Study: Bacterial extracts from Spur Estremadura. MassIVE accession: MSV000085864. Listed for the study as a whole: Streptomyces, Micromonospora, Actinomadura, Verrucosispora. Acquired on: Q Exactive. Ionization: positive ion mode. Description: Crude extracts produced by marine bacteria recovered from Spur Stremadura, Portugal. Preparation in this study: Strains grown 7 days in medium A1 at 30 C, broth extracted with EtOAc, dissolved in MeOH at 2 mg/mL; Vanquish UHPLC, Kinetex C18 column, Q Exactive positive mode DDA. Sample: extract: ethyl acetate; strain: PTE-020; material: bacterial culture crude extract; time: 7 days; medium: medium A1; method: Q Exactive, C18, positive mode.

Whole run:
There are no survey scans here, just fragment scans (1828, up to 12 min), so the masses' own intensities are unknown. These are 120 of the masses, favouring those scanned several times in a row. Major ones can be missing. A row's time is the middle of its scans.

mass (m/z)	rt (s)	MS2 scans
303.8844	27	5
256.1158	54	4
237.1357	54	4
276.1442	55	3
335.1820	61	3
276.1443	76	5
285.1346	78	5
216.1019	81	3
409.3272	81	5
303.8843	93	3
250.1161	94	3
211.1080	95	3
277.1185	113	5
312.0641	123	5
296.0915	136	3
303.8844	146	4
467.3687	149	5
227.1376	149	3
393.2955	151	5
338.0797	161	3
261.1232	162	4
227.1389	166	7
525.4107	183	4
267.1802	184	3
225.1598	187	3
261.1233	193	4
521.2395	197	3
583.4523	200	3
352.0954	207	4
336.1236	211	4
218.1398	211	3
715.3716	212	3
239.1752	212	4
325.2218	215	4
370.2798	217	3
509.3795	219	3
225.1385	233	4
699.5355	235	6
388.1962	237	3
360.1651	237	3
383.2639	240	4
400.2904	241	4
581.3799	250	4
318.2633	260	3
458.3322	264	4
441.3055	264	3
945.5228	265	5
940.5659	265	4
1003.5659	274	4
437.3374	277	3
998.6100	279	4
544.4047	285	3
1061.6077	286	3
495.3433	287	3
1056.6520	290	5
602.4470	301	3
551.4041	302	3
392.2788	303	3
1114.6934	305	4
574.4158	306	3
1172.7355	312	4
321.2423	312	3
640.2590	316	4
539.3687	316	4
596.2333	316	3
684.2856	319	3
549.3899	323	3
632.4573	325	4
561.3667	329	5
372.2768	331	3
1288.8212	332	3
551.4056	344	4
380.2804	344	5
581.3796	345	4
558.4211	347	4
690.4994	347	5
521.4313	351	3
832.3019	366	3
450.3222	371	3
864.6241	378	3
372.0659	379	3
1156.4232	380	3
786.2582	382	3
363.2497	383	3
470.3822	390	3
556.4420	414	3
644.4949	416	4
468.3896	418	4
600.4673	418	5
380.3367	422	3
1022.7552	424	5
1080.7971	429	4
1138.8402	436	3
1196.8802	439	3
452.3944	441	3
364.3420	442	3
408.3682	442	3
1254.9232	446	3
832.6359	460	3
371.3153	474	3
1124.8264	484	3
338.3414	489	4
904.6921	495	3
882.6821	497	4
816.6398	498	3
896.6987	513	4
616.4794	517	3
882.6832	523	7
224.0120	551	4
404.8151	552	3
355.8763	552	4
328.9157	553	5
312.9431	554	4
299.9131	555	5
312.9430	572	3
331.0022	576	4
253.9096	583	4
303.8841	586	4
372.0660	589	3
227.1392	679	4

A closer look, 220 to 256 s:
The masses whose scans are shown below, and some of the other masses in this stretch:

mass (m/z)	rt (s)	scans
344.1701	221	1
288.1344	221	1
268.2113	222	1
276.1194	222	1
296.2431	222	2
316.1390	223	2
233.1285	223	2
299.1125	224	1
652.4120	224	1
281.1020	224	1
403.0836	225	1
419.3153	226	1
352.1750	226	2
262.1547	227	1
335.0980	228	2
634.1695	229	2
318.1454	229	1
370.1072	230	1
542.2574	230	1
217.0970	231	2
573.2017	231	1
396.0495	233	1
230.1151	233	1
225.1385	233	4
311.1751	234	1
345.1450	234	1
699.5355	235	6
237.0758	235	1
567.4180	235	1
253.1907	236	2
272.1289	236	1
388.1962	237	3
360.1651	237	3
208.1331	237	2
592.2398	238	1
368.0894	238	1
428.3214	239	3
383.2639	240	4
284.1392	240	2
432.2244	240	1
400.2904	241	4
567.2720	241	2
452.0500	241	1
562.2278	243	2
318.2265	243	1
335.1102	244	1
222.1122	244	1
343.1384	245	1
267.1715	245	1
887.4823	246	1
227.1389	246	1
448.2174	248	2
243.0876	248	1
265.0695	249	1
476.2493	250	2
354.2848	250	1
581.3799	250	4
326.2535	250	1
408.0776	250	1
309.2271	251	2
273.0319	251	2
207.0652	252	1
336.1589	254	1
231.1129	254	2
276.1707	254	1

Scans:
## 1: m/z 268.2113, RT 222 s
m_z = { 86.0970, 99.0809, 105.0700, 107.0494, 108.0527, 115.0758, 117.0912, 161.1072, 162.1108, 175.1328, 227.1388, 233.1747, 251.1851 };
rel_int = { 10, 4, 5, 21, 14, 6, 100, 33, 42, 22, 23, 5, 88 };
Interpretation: C12H30NO5+; most likely C12H26O5 as [M+NH4]+. No structure assigned. Class: Organooxygen compounds.
Ranked candidates for C12H26O5 [M+NH4]+: 3-[3-[3-(3-hydroxypropoxy)propoxy]propoxy]propan-1-ol, OCCCOCCCOCCCOCCCO (0.22) | CC(O)COCC(C)OC(C)COCC(C)O (0.10) | CC(O)COC(C)COCC(C)OCC(C)O (0.03) | none of these (0.65)
Fragment ions: m/z 99.0809 C6H11O+ | m/z 105.0700 C8H9+ | m/z 107.0494 C7H7O+ | m/z 115.0758 C6H11O2+ | m/z 117.0912 C6H13O2+ | m/z 175.1328 C9H19O3+ | m/z 233.1747 C12H25O4+ loss of H2O + NH3 | m/z 251.1851 C12H27O5+ loss of NH3

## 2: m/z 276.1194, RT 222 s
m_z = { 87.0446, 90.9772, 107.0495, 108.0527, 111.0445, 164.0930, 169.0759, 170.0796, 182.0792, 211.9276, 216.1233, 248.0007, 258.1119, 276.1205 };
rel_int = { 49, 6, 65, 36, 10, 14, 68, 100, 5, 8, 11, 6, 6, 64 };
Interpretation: Low-mass fragments fit 111.0445 C6H7O2+, 107.0495 C7H7O+, 87.0446 C4H7O2+.

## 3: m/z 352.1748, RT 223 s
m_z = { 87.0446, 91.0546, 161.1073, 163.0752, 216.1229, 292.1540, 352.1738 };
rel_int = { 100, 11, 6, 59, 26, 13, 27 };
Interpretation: C18H26NO6+; most likely C18H25NO6 as [M+H]+. No structure assigned.
Ranked candidates for C18H25NO6 [M+H]+: CC(=O)OCCN(CCOC(C)=O)CCOC(=O)Cc1ccccc1 (in silico) (0.21) | none of these (0.79)
Fragment ions: m/z 87.0446 C4H7O2+ | m/z 91.0546 C7H7+ | m/z 163.0752 C10H11O2+ | m/z 216.1229 C10H18NO4+ | m/z 292.1540 C16H22NO4+ loss of C2H4O2 | m/z 352.1738 precursor

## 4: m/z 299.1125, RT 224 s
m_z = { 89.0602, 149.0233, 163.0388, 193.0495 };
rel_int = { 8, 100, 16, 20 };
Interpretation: C14H19O7+; most likely C14H18O7 as [M+H]+. No structure assigned.
Ranked candidates for C14H18O7 [M+H]+: O=C(OCCO)c1ccccc1C(=O)OCCOCCO (in silico) (0.13) | 2-[2-[2-(2-hydroxyethoxy)ethoxy]ethoxycarbonyl]benzoic acid, O=C(O)c1ccccc1C(=O)OCCOCCOCCO (0.09) | none of these (0.78)
Fragment ions: m/z 89.0602 C4H9O2+ | m/z 149.0233 C8H5O3+ | m/z 163.0388 C9H7O3+ | m/z 193.0495 C10H9O4+

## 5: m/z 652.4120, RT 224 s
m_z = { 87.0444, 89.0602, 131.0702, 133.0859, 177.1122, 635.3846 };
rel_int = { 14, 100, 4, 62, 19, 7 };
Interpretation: [M+NH4]+ of C28H58O15. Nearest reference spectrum HO-PEG14-OH, OCCOCCOCCOCCOCCOCCOCCOCCOCCOCCOCCOCCOCCOCCO; the fit is partial, so an isomer is as likely.
Fragment ions: m/z 87.0444 C4H7O2+ | m/z 89.0602 C4H9O2+ | m/z 131.0702 C6H11O3+ | m/z 133.0859 C6H13O3+ | m/z 177.1122 C8H17O4+

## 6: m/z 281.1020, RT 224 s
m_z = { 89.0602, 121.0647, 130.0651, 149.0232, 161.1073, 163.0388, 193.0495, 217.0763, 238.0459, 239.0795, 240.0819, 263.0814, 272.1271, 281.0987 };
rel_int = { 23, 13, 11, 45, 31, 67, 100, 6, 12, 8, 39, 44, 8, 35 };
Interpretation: Comes out with scan 4, and the two masses fit one molecule, C14H18O7, as [M+H]+ there and [M+H-H2O]+ here. So this ion is probably C14H17O6+.
Fragment ions: m/z 89.0602 C4H9O2+ | m/z 121.0647 C8H9O+ | m/z 149.0232 C8H5O3+ | m/z 163.0388 C9H7O3+ | m/z 193.0495 C10H9O4+ loss of C4H8O2 | m/z 238.0459 C11H10O6+• | m/z 281.0987 precursor

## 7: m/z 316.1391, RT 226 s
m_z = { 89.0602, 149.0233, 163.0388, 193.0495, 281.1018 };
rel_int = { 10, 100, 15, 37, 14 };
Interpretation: Appears at about the same time as scan 4, and together they fit one molecule, C14H18O7, as [M+H]+ there and [M+NH4]+ here. That would make the ion C14H22NO7+.
Ranked candidates for C14H18O7 [M+NH4]+: 4-[2-[2-(2-hydroxyethoxy)ethoxy]ethoxycarbonyl]benzoic acid, O=C(O)c1ccc(C(=O)OCCOCCOCCO)cc1 (0.08) | 2-[2-[2-(2-hydroxyethoxy)ethoxy]ethoxycarbonyl]benzoic acid, O=C(O)c1ccccc1C(=O)OCCOCCOCCO (0.07) | O=C(OCCO)c1ccccc1C(=O)OCCOCCO (in silico) (0.04) | none of these (0.81)
Fragment ions: m/z 89.0602 C4H9O2+ | m/z 149.0233 C8H5O3+ | m/z 163.0388 C9H7O3+ | m/z 281.1018 C14H17O6+ loss of H2O + NH3

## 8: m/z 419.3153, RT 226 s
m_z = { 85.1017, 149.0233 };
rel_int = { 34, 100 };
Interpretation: C26H43O4+; most likely C26H42O4 as [M+H]+. No structure assigned.
Fragment ions: m/z 85.1017 C6H13+ | m/z 149.0233 C8H5O3+

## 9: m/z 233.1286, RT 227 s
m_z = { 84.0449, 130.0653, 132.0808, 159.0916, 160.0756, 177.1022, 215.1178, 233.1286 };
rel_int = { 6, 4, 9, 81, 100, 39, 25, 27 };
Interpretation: C13H17N2O2+; most likely C13H16N2O2 as [M+H]+. No structure assigned.
Ranked candidates for C13H16N2O2 [M+H]+: C3:0 Serotonin, CCC(=O)NCCc1c[nH]c2ccc(O)cc12 (in silico) (0.10) | none of these (0.90)
Fragment ions: m/z 84.0449 C4H6NO+ | m/z 130.0653 C9H8N+ | m/z 132.0808 C9H10N+ | m/z 159.0916 C10H11N2+ loss of C3H6O2 | m/z 160.0756 C10H10NO+ loss of C3H7NO | m/z 177.1022 C10H13N2O+ loss of C3H4O | m/z 215.1178 C13H15N2O+ loss of H2O | m/z 233.1286 precursor

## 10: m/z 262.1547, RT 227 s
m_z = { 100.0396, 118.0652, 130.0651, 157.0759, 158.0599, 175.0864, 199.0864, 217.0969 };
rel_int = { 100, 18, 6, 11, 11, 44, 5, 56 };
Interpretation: Ion formula probably C14H20N3O2+. This ion alone may not settle the call.
Fragment ions: m/z 100.0396 C4H6NO2+ | m/z 118.0652 C8H8N+ | m/z 130.0651 C9H8N+ | m/z 157.0759 C10H9N2+ | m/z 158.0599 C10H8NO+ | m/z 175.0864 C10H11N2O+ loss of C4H9NO | m/z 199.0864 C12H11N2O+ | m/z 217.0969 C12H13N2O2+ loss of C2H7N

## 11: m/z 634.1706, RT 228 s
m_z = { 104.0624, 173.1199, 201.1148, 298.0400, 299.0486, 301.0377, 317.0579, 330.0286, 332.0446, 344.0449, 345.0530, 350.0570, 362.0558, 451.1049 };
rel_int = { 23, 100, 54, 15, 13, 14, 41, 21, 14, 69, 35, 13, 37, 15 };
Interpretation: No confident match or formula.

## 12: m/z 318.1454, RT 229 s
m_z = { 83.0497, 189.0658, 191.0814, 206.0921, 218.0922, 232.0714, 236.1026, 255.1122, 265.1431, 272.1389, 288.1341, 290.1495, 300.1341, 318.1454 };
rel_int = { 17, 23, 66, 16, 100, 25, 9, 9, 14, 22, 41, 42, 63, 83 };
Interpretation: Ion formula probably C16H20N3O4+.
Fragment ions: m/z 83.0497 C5H7O+ | m/z 189.0658 C10H9N2O2+ | m/z 191.0814 C10H11N2O2+ | m/z 206.0921 C10H12N3O2+ | m/z 218.0922 C11H12N3O2+ | m/z 232.0714 C11H10N3O3+ loss of C5H10O | m/z 236.1026 C11H14N3O3+ loss of C5H6O | m/z 255.1122 C15H15N2O2+ loss of CH5NO2 | m/z 265.1431 C13H19N3O3+• | m/z 272.1389 C15H18N3O2+ loss of CH2O2 | m/z 288.1341 C15H18N3O3+ loss of CH2O | m/z 290.1495 C15H20N3O3+ loss of CO | m/z 300.1341 C16H18N3O3+ loss of H2O | m/z 318.1454 precursor

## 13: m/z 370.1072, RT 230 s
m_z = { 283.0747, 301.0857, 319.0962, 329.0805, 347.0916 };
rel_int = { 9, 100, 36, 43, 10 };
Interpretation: Candidate ion formulas, none certain: C23H16NO4+, score 0.85. Under C23H16NO4+: assigned product ions: 329.0805 C21H13O4+, 301.0857 C20H13O3+, 283.0747 C20H11O2+.

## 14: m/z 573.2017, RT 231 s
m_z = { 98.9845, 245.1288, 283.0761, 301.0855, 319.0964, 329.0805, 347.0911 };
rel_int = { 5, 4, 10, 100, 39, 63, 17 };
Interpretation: Candidate ion formulas, none certain: C35H29N2O6+, score 0.42.

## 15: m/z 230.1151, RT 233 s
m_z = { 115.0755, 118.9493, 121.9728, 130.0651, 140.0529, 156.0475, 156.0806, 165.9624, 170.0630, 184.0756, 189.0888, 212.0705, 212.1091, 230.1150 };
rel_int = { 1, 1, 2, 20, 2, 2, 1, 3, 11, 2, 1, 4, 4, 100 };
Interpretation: Ion formula C12H17NNaO2+; adduct and structure open. This ion alone may not settle the call.

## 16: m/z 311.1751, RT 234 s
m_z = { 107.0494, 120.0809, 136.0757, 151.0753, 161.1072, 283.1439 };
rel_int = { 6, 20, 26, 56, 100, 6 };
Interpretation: C19H23N2O2+; most likely C19H22N2O2 as [M+H]+. No structure assigned.
Fragment ions: m/z 107.0494 C7H7O+ | m/z 120.0809 C8H10N+ | m/z 136.0757 C8H10NO+ | m/z 151.0753 C9H11O2+ | m/z 161.1072 C10H13N2+ | m/z 283.1439 C17H19N2O2+ loss of C2H4

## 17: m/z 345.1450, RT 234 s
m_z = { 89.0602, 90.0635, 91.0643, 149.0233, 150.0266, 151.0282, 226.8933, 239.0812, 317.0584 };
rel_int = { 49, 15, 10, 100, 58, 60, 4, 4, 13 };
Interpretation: Ion formula probably C18H21N2O5+.
Fragment ions: m/z 149.0233 C8H5O3+ | m/z 239.0812 C14H11N2O2+

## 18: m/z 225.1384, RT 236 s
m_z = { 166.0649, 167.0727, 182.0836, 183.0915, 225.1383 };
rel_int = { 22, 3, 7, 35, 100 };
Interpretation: C15H17N2+; most likely C15H16N2 as [M+H]+. No structure assigned.
Fragment ions: m/z 166.0649 C12H8N+ loss of C3H9N | m/z 182.0836 C12H10N2+• | m/z 183.0915 C12H11N2+ loss of C3H6 | m/z 225.1383 precursor

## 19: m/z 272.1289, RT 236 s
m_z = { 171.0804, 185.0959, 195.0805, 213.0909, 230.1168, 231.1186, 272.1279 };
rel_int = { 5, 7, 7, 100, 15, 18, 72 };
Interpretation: Ion formula probably C16H18NO3+. A better scan would help confirm this.
Fragment ions: m/z 171.0804 C12H11O+ | m/z 185.0959 C13H13O+ loss of C3H5NO2 | m/z 195.0805 C14H11O+ loss of C2H7NO2 | m/z 213.0909 C14H13O2+ loss of C2H5NO | m/z 230.1168 C14H16NO2+ loss of C2H2O | m/z 272.1279 precursor

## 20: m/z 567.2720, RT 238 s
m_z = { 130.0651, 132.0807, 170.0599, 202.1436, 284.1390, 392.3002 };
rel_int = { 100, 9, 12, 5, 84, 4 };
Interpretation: Ion formula C32H35N6O4+; adduct and structure open.
Fragment ions: m/z 130.0651 C9H8N+ | m/z 132.0807 C9H10N+ | m/z 170.0599 C11H8NO+ | m/z 202.1436 C10H20NO3+ | m/z 284.1390 C16H18N3O2+

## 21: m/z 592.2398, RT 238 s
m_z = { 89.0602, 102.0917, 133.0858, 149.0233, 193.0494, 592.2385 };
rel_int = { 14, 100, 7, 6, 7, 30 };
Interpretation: Ion formula probably C29H38NO12+.
Fragment ions: m/z 89.0602 C4H9O2+ | m/z 102.0917 C5H12NO+ | m/z 133.0858 C6H13O3+ | m/z 149.0233 C8H5O3+ | m/z 193.0494 C10H9O4+ | m/z 592.2385 precursor

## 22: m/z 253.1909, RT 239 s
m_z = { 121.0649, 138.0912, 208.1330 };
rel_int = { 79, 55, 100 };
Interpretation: Ion formula C14H25N2O2+; adduct and structure open. Class: Phenols.
Fragment ions: m/z 121.0649 C8H9O+ | m/z 138.0912 C8H12NO+ | m/z 208.1330 C12H18NO2+ loss of C2H7N

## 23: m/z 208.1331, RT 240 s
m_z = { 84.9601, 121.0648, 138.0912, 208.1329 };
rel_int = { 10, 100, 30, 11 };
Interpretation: Ion formula C12H18NO2+; adduct and structure open.
Fragment ions: m/z 121.0648 C8H9O+ loss of C4H9NO | m/z 138.0912 C8H12NO+ loss of C4H6O | m/z 208.1329 precursor

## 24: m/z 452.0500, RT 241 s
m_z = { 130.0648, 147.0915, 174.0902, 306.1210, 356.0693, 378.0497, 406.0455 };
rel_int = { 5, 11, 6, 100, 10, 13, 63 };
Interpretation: Losses from the precursor: CH2O2 to 406.0455, C2H2O3 to 378.0497. Low-mass fragments fit 147.0915 C9H11N2+.

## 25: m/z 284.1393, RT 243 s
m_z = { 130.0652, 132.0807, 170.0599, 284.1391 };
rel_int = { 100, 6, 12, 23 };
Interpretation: [M+H]+, C16H17N3O2, [nH]1cc(CC2NC(=O)C3CCCN3C2=O)c2ccccc12, cyclo(L-Trp-L-Pro) [level 2].
Fragment ions: m/z 130.0652 C9H8N+ indolylmethyl (quinolinium) | m/z 132.0807 C9H10N+ (piece *Cc1c[nH]c2ccccc12) | m/z 170.0599 C11H8NO+ | m/z 284.1391 precursor

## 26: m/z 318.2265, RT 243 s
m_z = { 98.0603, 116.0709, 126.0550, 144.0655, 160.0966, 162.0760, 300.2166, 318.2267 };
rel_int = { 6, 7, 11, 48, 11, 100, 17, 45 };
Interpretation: Ion formula probably C16H32NO5+.
Fragment ions: m/z 98.0603 C5H8NO+ | m/z 116.0709 C5H10NO2+ | m/z 126.0550 C6H8NO2+ | m/z 144.0655 C6H10NO3+ | m/z 160.0966 C7H14NO3+ | m/z 162.0760 C6H12NO4+ | m/z 300.2166 C16H30NO4+ loss of H2O | m/z 318.2267 precursor

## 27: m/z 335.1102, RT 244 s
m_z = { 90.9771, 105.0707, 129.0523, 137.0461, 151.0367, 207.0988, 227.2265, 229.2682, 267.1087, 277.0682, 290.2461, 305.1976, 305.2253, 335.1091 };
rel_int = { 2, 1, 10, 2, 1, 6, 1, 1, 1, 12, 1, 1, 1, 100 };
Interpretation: C15H20NaO7+; most likely C15H20O7 as [M+Na]+. No structure assigned.
Ranked candidates for C15H20O7 [M+Na]+: COCCOC(=O)c1ccccc1C(=O)OCCOCCO (in silico) (0.10) | CC(O)COC(=O)c1ccccc1C(=O)OCCOCCO (in silico) (0.03) | none of these (0.87)
Fragment ions: m/z 105.0707 C8H9+ | m/z 129.0523 C4H10NaO3+ | m/z 151.0367 C6H8NaO3+ | m/z 207.0988 C10H16NaO3+ | m/z 277.0682 C12H14NaO6+ loss of C3H6O | m/z 335.1091 precursor

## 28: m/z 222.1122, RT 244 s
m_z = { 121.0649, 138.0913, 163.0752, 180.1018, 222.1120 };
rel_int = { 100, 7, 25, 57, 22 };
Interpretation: Ion formula C12H16NO3+; adduct and structure open.
Fragment ions: m/z 121.0649 C8H9O+ | m/z 138.0913 C8H12NO+ loss of C4H4O2 | m/z 163.0752 C10H11O2+ loss of C2H5NO | m/z 180.1018 C10H14NO2+ loss of C2H2O | m/z 222.1120 precursor

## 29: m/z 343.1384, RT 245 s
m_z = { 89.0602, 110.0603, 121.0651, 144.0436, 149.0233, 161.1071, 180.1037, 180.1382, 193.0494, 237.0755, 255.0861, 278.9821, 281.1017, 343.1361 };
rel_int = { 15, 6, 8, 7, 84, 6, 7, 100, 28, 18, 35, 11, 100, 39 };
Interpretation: Ion formula C16H23O8+; adduct and structure open. This ion alone may not settle the call.
Fragment ions: m/z 89.0602 C4H9O2+ | m/z 121.0651 C8H9O+ | m/z 149.0233 C8H5O3+ | m/z 193.0494 C10H9O4+ | m/z 237.0755 C12H13O5+ | m/z 255.0861 C12H15O6+ loss of C4H8O2 | m/z 281.1017 C14H17O6+ loss of C2H6O2 | m/z 343.1361 precursor

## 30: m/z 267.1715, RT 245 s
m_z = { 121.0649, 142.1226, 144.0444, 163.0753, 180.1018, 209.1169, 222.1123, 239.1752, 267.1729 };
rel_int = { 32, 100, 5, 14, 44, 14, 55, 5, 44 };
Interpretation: Ion formula probably C14H23N2O3+. The call may need more than this one scan.
Fragment ions: m/z 121.0649 C8H9O+ | m/z 142.1226 C8H16NO+ | m/z 144.0444 C9H6NO+ | m/z 163.0753 C10H11O2+ | m/z 180.1018 C10H14NO2+ loss of C4H9NO | m/z 209.1169 C12H17O3+ loss of C2H6N2 | m/z 222.1123 C12H16NO3+ loss of C2H7N | m/z 239.1752 C13H23N2O2+ loss of CO | m/z 267.1729 precursor

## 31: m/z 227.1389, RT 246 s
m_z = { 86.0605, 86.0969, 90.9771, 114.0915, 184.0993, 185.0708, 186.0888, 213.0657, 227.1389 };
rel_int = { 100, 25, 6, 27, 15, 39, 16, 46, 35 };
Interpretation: C11H19N2O3+; most likely C11H18N2O3 as [M+H]+. No structure assigned.
Fragment ions: m/z 86.0605 C4H8NO+ | m/z 86.0969 C5H12N+ | m/z 114.0915 C6H12NO+ | m/z 227.1389 precursor

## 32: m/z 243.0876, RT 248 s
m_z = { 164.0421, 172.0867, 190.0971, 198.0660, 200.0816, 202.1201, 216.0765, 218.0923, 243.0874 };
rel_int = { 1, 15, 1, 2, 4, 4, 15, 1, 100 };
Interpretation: Putatively lumichrome (C12H10N4O2, [M+H]+): Cc1cc2nc3nc(O)nc(O)c3nc2cc1C.
Fragment ions: m/z 172.0867 C10H10N3+ loss of C2HNO2 | m/z 198.0660 C11H8N3O+ loss of CH3NO | m/z 200.0816 C11H10N3O+ loss of HNCO | m/z 216.0765 C11H10N3O2+ loss of HCN | m/z 243.0874 precursor

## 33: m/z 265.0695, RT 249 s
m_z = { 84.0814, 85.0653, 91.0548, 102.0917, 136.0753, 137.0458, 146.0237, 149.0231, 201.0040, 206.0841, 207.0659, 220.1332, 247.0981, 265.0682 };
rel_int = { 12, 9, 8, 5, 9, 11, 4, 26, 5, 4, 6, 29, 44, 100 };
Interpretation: Appears at about the same time as scan 32, and the two masses fit one molecule, C12H10N4O2, as [M+H]+ there and [M+Na]+ here. That would make the ion C12H10N4NaO2+.

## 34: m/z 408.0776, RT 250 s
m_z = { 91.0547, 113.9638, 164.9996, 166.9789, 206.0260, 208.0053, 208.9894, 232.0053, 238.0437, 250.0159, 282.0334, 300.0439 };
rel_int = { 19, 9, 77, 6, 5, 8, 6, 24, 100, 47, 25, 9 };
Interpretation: Reads as iron adduct ion (FeC14H26NO7S+).

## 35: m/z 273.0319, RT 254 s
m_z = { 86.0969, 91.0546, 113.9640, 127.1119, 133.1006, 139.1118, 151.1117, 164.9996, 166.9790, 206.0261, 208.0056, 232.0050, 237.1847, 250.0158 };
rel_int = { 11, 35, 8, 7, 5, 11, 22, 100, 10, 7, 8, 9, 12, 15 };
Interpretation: Reads as iron adduct ion (FeC12H13N2O2+).

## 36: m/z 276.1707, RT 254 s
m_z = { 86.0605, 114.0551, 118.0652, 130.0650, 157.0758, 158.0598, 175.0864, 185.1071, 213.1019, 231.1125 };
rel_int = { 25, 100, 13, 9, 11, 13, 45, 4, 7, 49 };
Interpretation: Ion formula probably C15H22N3O2+.
Fragment ions: m/z 86.0605 C4H8NO+ | m/z 114.0551 C5H8NO2+ | m/z 118.0652 C8H8N+ | m/z 130.0650 C9H8N+ | m/z 157.0758 C10H9N2+ | m/z 158.0598 C10H8NO+ | m/z 175.0864 C10H11N2O+ | m/z 185.1071 C12H13N2+ loss of C3H9NO2 | m/z 213.1019 C13H13N2O+ | m/z 231.1125 C13H15N2O2+ loss of C2H7N

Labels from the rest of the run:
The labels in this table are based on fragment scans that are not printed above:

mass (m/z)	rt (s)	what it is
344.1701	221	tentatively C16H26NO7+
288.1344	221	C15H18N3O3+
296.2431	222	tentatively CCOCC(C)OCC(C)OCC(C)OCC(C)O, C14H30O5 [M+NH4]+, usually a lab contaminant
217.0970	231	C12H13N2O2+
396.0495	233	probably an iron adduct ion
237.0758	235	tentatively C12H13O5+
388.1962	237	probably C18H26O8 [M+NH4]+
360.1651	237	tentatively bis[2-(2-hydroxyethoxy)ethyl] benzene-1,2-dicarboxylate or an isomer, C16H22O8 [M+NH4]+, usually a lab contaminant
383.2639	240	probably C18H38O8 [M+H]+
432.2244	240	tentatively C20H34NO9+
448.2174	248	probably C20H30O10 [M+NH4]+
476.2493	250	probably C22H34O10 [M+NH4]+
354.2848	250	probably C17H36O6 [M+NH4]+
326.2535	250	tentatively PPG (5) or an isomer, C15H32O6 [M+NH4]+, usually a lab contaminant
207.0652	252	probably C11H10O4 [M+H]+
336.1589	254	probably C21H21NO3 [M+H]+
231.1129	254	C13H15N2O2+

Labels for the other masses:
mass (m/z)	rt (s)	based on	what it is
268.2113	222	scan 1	probably C12H26O5 [M+NH4]+
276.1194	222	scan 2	unknown
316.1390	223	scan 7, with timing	probably [M+NH4]+ of the molecule that gives 299.1125 (C14H18O7)
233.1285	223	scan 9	probably C13H16N2O2 [M+H]+
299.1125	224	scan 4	probably C14H18O7 [M+H]+
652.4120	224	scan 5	tentatively HO-PEG14-OH or an isomer, C28H58O15 [M+NH4]+, usually a lab contaminant
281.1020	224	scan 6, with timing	probably [M+H-H2O]+ of the molecule that gives 299.1125 (C14H18O7)
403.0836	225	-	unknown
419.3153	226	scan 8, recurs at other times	probably C26H42O4 [M+H]+ (perhaps background, or a peak's tail)
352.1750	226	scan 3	probably C18H25NO6 [M+H]+
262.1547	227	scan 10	tentatively C14H20N3O2+
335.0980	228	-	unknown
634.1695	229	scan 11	unknown
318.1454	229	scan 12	tentatively C16H20N3O4+
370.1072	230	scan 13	unknown
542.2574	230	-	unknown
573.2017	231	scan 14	unknown
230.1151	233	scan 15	probably C12H17NNaO2+
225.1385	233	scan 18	probably C15H16N2 [M+H]+
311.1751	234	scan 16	probably C19H22N2O2 [M+H]+
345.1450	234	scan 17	tentatively C18H21N2O5+
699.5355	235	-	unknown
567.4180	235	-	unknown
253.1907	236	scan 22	C14H25N2O2+
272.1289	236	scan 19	tentatively C16H18NO3+
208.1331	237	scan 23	C12H18NO2+
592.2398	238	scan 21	tentatively C29H38NO12+
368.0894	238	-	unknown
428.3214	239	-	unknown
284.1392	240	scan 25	putatively cyclo(L-Trp-L-Pro), C16H17N3O2 [M+H]+
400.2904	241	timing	probably [M+NH4]+ of the molecule that gives 383.2639 (C18H38O8)
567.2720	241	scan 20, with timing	probably [2M+H]+ of the molecule that gives 284.1392 (putatively cyclo(L-Trp-L-Pro))
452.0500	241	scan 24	unknown
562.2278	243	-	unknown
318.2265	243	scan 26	tentatively C16H32NO5+
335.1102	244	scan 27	probably C15H20O7 [M+Na]+
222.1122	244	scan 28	C12H16NO3+
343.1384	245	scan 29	probably C16H23O8+
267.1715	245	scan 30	tentatively C14H23N2O3+
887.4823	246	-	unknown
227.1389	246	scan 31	probably C11H18N2O3 [M+H]+
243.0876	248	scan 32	putatively lumichrome, C12H10N4O2 [M+H]+
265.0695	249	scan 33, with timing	probably [M+Na]+ of the molecule that gives 243.0876 (putatively lumichrome)
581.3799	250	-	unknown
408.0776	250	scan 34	probably an iron adduct ion
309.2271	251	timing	probably [M+H]+ of the molecule that gives 326.2535 (tentatively PPG (5) or an isomer), usually a lab contaminant
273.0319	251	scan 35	probably an iron adduct ion
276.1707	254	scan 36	tentatively C15H22N3O2+

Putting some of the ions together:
- At 224 s, 3 masses probably come from one molecule, C14H18O7: 299.1125 [M+H]+, 316.1390 [M+NH4]+ and 281.1020 [M+H-H2O]+.
- At 240 s, 2 masses probably come from one molecule, C18H38O8: 383.2639 [M+H]+ and 400.2904 [M+NH4]+.
- At 240 s, 2 masses probably come from one molecule, putatively cyclo(L-Trp-L-Pro) (C16H17N3O2): 284.1392 [M+H]+ and 567.2720 [2M+H]+.
- At 248 s, 2 masses probably come from one molecule, putatively lumichrome (C12H10N4O2): 243.0876 [M+H]+ and 265.0695 [M+Na]+.
- At 250 s, 2 masses probably come from one molecule, tentatively PPG (5) or an isomer (C15H32O6), usually a lab contaminant: 326.2535 [M+NH4]+ and 309.2271 [M+H]+.